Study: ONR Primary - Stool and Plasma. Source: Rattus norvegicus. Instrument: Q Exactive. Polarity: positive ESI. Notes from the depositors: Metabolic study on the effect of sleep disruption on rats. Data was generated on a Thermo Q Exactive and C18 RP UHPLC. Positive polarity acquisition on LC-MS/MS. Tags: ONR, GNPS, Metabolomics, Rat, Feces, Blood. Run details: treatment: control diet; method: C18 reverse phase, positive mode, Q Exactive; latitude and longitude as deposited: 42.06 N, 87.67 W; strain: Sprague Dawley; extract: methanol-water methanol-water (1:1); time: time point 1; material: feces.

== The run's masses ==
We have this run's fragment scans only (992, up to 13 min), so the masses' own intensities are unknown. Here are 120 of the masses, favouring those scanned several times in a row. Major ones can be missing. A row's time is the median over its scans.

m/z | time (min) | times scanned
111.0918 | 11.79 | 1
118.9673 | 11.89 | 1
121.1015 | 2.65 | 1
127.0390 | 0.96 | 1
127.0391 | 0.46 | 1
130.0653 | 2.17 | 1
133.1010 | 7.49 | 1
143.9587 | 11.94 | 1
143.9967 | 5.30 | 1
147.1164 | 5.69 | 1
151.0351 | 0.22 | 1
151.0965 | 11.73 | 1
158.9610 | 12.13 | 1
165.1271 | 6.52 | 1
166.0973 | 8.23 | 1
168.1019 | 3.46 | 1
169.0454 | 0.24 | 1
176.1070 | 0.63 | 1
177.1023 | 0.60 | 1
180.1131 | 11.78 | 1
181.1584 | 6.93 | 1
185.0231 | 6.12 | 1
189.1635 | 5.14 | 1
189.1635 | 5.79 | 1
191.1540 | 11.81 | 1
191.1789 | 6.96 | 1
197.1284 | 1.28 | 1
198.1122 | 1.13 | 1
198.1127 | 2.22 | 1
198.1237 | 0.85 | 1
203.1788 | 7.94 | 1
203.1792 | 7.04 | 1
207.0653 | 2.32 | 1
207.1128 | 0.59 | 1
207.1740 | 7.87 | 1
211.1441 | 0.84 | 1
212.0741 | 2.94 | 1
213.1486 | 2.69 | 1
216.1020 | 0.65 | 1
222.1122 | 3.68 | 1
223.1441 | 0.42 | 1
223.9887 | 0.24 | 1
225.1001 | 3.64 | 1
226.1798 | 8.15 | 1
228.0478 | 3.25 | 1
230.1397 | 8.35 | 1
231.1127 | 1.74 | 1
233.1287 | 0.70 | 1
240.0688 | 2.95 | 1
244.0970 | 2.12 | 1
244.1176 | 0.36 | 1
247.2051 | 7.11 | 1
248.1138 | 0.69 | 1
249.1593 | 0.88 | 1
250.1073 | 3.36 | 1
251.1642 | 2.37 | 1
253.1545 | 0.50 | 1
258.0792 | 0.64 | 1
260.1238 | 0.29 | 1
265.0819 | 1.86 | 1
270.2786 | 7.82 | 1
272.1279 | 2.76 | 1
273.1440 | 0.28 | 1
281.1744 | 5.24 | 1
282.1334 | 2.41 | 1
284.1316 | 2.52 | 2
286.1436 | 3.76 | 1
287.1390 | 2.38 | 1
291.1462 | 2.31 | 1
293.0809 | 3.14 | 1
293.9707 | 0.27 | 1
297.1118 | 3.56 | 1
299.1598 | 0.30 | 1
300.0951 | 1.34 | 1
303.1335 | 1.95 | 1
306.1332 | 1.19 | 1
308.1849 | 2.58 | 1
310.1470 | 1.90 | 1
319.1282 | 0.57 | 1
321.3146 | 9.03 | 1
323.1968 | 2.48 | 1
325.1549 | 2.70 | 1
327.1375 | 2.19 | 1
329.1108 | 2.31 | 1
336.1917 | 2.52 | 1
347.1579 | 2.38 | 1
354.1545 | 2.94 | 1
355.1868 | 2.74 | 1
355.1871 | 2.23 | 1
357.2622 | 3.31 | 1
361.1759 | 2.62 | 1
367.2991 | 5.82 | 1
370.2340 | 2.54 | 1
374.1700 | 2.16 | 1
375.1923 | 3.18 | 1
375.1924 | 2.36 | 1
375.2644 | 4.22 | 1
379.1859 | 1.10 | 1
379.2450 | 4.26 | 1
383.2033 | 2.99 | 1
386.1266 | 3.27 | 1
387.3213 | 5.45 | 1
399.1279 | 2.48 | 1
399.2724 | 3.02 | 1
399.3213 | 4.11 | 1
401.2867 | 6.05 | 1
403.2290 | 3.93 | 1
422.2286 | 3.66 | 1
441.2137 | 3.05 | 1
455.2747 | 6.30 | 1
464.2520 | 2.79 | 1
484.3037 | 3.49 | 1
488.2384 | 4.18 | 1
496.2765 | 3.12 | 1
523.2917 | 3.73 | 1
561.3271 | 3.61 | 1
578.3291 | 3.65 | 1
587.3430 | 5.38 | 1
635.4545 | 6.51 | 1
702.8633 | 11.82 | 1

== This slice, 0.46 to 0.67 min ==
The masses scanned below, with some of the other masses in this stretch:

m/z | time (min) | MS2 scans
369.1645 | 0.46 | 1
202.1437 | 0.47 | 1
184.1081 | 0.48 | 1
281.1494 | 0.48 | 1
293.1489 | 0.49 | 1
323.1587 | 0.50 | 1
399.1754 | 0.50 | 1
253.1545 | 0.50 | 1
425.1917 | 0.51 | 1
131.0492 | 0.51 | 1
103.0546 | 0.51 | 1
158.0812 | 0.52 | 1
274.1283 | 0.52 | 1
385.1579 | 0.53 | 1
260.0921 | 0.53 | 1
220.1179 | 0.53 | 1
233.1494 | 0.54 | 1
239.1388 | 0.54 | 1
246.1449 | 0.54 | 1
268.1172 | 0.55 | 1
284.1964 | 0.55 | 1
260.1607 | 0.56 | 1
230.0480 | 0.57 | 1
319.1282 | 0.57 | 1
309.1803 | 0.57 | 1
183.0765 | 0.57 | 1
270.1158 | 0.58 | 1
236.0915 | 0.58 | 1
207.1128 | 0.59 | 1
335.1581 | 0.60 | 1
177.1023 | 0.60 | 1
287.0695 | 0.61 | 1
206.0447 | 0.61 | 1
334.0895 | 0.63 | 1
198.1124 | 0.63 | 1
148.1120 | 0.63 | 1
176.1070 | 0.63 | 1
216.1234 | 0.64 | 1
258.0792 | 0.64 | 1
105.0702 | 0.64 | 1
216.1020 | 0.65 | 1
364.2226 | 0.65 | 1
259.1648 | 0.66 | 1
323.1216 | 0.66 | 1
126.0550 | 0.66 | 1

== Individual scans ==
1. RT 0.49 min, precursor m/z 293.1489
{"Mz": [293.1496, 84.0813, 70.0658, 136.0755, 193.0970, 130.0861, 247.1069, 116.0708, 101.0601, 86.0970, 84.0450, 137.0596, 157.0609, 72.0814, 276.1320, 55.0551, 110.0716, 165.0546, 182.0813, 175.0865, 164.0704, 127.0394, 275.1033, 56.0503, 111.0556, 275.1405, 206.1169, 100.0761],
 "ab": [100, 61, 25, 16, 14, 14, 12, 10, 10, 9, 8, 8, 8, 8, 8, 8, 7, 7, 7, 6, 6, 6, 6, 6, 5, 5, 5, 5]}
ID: Ion formula probably C15H21N2O4+. This ion alone may not settle the call.

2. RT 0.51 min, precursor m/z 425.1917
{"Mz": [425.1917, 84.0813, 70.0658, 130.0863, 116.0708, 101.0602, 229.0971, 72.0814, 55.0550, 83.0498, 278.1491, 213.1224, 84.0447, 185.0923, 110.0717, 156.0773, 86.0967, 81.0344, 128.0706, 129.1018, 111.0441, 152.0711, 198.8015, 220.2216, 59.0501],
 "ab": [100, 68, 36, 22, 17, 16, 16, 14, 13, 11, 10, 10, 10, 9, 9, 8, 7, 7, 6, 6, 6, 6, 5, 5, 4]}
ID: By mass alone: 116.0708 C5H10NO2+, 101.0602 C5H9O2+, 84.0813 C5H10N+, 72.0814 C4H10N+, 70.0658 C4H8N+.

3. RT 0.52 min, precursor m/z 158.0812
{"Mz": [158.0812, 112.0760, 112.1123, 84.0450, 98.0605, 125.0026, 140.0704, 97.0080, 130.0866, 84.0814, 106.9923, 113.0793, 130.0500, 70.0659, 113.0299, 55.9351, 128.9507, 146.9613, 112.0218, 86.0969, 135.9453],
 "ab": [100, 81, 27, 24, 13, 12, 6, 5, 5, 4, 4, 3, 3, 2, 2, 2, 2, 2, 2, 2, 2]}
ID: Assigned product ions: 112.0760 C6H10NO+, 84.0450 C4H6NO+. The ion is C7H12NO3+. Likely class: Carboxylic acids and derivatives.
Possible structures (probability): 0.10 2-(ethylamino)pentanedioic acid, CCNC(CCC(=O)O)C(=O)O as [M+H-H2O]+; 0.06 1-ethyl-5-oxopyrrolidine-2-carboxylic acid, CCN1C(=O)CCC1C(=O)O as [M+H]+; 0.84 something else

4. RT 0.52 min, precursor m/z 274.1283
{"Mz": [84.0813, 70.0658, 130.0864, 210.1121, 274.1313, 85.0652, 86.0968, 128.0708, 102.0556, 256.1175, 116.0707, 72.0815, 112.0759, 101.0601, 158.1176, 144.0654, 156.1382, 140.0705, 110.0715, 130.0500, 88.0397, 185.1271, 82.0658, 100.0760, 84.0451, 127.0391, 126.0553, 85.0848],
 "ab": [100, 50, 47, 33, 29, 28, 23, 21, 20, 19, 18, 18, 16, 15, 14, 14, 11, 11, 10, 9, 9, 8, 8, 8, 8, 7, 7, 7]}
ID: Ion formula probably C12H20NO6+. This ion alone may not settle the call.

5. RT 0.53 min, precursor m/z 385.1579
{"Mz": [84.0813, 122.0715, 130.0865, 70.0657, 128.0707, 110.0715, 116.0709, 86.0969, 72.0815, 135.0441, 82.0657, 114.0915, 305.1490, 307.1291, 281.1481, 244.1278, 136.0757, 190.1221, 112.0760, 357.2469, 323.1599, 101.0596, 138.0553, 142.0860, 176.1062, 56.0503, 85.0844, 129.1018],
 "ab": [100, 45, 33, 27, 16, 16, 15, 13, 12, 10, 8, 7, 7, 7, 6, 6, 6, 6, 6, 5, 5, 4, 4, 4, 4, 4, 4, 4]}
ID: By mass alone: 130.0865 C6H12NO2+, 116.0709 C5H10NO2+, 86.0969 C5H12N+, 84.0813 C5H10N+, 70.0657 C4H8N+.

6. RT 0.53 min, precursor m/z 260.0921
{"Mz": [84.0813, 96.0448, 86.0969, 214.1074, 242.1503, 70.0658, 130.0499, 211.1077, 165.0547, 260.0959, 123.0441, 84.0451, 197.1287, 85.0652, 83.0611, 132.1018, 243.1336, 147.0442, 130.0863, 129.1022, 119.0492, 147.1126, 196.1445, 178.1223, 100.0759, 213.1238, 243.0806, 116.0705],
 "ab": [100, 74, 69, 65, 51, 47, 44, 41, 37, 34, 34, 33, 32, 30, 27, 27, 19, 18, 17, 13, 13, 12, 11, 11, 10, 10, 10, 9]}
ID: Assigned product ions: 165.0547 C9H9O3+, 130.0499 C5H8NO3+, 96.0448 C5H6NO+, 70.0658 C4H8N+. Ion formula probably C14H14NO4+.

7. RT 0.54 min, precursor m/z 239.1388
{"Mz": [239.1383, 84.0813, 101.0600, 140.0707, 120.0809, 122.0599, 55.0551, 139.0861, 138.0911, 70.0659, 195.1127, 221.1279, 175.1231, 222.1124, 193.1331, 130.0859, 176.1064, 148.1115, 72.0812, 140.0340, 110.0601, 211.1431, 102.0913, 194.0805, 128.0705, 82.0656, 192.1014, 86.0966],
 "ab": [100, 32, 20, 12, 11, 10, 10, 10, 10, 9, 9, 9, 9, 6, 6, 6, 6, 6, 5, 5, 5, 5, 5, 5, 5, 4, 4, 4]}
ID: The ion is C12H19N2O3+.

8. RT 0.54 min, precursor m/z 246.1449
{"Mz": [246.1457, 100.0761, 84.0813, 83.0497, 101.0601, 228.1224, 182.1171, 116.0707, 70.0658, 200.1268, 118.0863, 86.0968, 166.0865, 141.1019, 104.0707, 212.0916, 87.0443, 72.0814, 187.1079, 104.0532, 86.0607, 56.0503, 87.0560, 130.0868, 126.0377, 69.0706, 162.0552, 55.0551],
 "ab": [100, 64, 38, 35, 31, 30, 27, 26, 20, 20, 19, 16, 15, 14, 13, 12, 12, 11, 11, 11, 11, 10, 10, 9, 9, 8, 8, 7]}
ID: Likely formula C10H19N3O4 ([M+H]+, ion C10H20N3O4+).

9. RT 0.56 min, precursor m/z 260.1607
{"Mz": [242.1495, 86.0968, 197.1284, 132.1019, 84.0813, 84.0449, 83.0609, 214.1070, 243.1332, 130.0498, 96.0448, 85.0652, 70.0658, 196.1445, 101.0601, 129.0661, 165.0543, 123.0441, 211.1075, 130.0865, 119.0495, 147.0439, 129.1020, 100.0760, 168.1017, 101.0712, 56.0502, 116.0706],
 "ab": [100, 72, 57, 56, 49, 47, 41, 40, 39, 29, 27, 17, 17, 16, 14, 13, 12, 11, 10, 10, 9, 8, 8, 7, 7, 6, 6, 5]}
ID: Peaks explained: 242.1495 C11H20N3O3+, 197.1284 C10H17N2O2+, 86.0968 C5H12N+. Likely formula C11H21N3O4 ([M+H]+, ion C11H22N3O4+). Likely class: Carboxylic acids and derivatives.

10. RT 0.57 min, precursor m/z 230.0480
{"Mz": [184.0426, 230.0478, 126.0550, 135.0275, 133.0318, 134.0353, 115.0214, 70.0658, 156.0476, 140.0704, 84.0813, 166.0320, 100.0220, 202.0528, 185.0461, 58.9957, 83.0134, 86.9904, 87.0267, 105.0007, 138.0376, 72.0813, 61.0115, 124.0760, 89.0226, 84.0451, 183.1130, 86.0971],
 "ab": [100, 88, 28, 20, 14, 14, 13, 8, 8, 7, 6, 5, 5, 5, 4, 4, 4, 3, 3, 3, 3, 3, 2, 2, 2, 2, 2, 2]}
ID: Ion formula probably C9H12NO4S+.

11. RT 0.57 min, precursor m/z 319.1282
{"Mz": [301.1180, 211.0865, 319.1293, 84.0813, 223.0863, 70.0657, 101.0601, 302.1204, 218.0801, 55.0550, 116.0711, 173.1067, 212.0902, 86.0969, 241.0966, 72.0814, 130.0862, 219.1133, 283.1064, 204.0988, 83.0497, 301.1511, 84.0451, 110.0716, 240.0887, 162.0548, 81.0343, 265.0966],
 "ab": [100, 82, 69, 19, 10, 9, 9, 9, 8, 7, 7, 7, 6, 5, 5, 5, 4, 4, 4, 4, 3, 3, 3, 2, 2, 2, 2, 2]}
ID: Fragment formulas: 301.1180 C16H17N2O4+, 223.0863 C14H11N2O+, 211.0865 C13H11N2O+, 101.0601 C5H9O2+, 84.0813 C5H10N+, 70.0657 C4H8N+. Likely formula C16H18N2O5 ([M+H]+, ion C16H19N2O5+).
Possible structures for C16H18N2O5 [M+H]+ (probability): 0.11 1-(9H-pyrido[3,4-b]indol-1-yl)pentane-1,2,3,4,5-pentol, OCC(O)C(O)C(O)C(O)c1nccc2c1[nH]c1ccccc12 (in silico); 0.06 OCc1cc2c([nH]c3ccccc32)c(C(O)C(O)C(O)CO)n1; 0.04 1-(1H-perimidin-2-yl)pentane-1,2,3,4,5-pentol, OCC(O)C(O)C(O)C(O)C1=Nc2cccc3cccc(c23)N1; 0.79 something else

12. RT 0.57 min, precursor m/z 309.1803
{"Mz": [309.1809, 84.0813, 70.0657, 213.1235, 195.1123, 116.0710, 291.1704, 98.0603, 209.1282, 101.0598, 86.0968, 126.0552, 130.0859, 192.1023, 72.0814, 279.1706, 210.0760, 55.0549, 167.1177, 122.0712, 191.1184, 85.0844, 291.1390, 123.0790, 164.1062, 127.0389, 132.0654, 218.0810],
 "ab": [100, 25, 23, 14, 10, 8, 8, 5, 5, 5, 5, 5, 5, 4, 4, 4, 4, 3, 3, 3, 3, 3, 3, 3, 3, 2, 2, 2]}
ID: The ion is C16H25N2O4+.

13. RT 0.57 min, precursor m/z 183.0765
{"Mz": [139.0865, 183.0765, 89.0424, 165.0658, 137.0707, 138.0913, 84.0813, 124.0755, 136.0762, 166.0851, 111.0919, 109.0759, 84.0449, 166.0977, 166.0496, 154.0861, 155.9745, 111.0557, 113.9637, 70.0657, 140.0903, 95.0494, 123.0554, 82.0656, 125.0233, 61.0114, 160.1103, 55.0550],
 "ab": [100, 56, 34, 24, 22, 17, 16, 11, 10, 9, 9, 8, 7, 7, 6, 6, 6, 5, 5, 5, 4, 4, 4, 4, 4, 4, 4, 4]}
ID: The ion is C8H11N2O3+.

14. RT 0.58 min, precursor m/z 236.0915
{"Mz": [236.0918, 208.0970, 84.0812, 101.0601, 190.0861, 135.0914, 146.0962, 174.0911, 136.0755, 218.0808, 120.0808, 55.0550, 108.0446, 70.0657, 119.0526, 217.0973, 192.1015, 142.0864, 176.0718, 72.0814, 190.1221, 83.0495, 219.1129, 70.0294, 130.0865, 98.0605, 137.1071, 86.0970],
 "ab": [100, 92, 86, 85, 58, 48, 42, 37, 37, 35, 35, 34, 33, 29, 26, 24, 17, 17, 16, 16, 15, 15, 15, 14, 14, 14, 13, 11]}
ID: Ion formula probably C12H14NO4+.

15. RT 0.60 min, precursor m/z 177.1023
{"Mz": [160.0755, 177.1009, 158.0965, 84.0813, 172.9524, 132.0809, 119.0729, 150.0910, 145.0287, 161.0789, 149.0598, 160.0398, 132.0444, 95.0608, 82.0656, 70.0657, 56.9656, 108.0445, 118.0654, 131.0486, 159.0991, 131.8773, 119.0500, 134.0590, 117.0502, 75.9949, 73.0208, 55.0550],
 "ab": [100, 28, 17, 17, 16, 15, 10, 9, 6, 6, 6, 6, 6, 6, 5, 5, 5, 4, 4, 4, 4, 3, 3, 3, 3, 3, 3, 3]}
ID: Likely formula C10H12N2O ([M+H]+, ion C10H13N2O+).

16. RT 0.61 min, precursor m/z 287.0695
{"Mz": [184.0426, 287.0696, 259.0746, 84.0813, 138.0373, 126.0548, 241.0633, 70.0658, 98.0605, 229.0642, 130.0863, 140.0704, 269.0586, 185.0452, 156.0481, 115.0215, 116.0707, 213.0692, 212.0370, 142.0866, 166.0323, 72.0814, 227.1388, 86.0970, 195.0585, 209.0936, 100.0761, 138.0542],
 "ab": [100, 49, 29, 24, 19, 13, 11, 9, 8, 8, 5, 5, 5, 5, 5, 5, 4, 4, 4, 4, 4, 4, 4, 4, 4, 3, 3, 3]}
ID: Fragment formulas: 259.0746 C10H15N2O4S+, 184.0426 C8H10NO2S+, 84.0813 C5H10N+. The ion is C11H15N2O5S+.

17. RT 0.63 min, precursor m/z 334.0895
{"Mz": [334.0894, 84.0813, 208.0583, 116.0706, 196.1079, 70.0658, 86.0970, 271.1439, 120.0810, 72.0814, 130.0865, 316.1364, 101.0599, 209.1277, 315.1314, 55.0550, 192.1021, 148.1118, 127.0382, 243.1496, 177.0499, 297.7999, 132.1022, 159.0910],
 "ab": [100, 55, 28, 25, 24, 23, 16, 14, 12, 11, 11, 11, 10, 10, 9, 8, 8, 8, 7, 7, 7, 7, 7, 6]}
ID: By mass alone: 120.0810 C8H10N+, 116.0706 C5H10NO2+, 86.0970 C5H12N+, 84.0813 C5H10N+, 70.0658 C4H8N+. Candidate ion formulas, none certain: C14H17NNaO7+ 0.18.

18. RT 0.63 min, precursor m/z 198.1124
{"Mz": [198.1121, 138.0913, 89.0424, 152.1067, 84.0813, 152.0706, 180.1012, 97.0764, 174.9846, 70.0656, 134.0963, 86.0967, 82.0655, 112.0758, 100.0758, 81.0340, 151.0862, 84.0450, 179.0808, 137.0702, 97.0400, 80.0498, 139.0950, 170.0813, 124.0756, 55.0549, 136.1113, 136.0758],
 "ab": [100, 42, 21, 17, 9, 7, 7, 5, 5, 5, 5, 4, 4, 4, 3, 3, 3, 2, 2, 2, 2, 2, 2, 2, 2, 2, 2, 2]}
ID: Peaks explained: 152.1067 C9H14NO+, 152.0706 C8H10NO2+, 138.0913 C8H12NO+, 84.0813 C5H10N+. The ion is C10H16NO3+.

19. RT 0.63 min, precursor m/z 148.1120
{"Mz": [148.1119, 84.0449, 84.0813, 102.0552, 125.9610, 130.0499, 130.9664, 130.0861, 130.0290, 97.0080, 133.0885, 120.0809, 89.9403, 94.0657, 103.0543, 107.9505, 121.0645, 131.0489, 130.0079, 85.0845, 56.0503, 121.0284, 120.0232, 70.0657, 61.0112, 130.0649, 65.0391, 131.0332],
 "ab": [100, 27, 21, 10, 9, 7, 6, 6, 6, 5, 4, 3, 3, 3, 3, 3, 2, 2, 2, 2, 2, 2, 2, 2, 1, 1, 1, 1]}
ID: Neutral losses: C2H4 to 120.0809. The ion is C10H14N+. Possibly formed in the source.

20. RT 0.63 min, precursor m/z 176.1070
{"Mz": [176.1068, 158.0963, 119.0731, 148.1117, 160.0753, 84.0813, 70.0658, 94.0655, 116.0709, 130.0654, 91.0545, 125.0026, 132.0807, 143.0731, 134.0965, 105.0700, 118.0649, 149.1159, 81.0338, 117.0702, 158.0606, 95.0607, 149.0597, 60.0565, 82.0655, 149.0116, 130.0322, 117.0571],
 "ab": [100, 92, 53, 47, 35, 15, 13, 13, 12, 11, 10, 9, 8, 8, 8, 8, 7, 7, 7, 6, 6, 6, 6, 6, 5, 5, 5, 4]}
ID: The ion is C11H14NO+.

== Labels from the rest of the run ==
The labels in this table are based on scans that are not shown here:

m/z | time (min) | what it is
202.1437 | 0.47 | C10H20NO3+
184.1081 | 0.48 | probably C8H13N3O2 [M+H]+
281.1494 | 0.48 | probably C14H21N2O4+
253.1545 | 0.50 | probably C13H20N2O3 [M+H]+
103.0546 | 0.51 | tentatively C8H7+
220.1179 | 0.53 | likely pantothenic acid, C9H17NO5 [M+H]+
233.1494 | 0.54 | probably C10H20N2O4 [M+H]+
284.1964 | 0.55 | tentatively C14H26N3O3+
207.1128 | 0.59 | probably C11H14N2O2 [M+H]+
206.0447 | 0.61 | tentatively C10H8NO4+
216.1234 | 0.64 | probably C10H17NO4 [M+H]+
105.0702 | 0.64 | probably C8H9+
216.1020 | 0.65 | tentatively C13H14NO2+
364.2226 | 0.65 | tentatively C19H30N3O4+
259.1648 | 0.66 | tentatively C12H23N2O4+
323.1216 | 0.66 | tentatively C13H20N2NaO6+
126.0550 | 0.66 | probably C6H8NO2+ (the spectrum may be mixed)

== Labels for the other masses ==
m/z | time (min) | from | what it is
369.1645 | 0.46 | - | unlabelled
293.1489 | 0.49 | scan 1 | tentatively C15H21N2O4+
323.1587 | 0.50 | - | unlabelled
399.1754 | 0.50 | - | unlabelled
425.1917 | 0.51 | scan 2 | unlabelled
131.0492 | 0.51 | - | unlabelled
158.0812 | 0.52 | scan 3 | C7H12NO3+
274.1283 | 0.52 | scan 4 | tentatively C12H20NO6+
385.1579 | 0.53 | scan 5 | unlabelled
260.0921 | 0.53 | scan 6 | tentatively C14H14NO4+
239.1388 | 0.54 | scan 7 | C12H19N2O3+
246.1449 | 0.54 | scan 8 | probably C10H19N3O4 [M+H]+
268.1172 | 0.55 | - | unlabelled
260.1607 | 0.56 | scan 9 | probably C11H21N3O4 [M+H]+
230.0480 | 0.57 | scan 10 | tentatively C9H12NO4S+
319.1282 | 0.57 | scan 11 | probably C16H18N2O5 [M+H]+
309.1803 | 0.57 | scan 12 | C16H25N2O4+
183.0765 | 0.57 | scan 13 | C8H11N2O3+
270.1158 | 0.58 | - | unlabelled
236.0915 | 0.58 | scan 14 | tentatively C12H14NO4+
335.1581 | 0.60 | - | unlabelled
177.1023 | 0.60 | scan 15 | probably C10H12N2O [M+H]+
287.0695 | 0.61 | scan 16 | C11H15N2O5S+
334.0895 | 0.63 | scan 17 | unlabelled
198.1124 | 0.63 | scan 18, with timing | probably [M+H-H2O]+ of the molecule that gives 216.1234 (C10H17NO4)
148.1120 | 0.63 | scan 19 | probably C10H14N+
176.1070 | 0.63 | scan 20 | C11H14NO+
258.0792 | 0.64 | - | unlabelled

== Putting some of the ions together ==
- At 0.64 min, 2 masses probably come from one molecule, C10H17NO4: 216.1234 [M+H]+ and 198.1124 [M+H-H2O]+.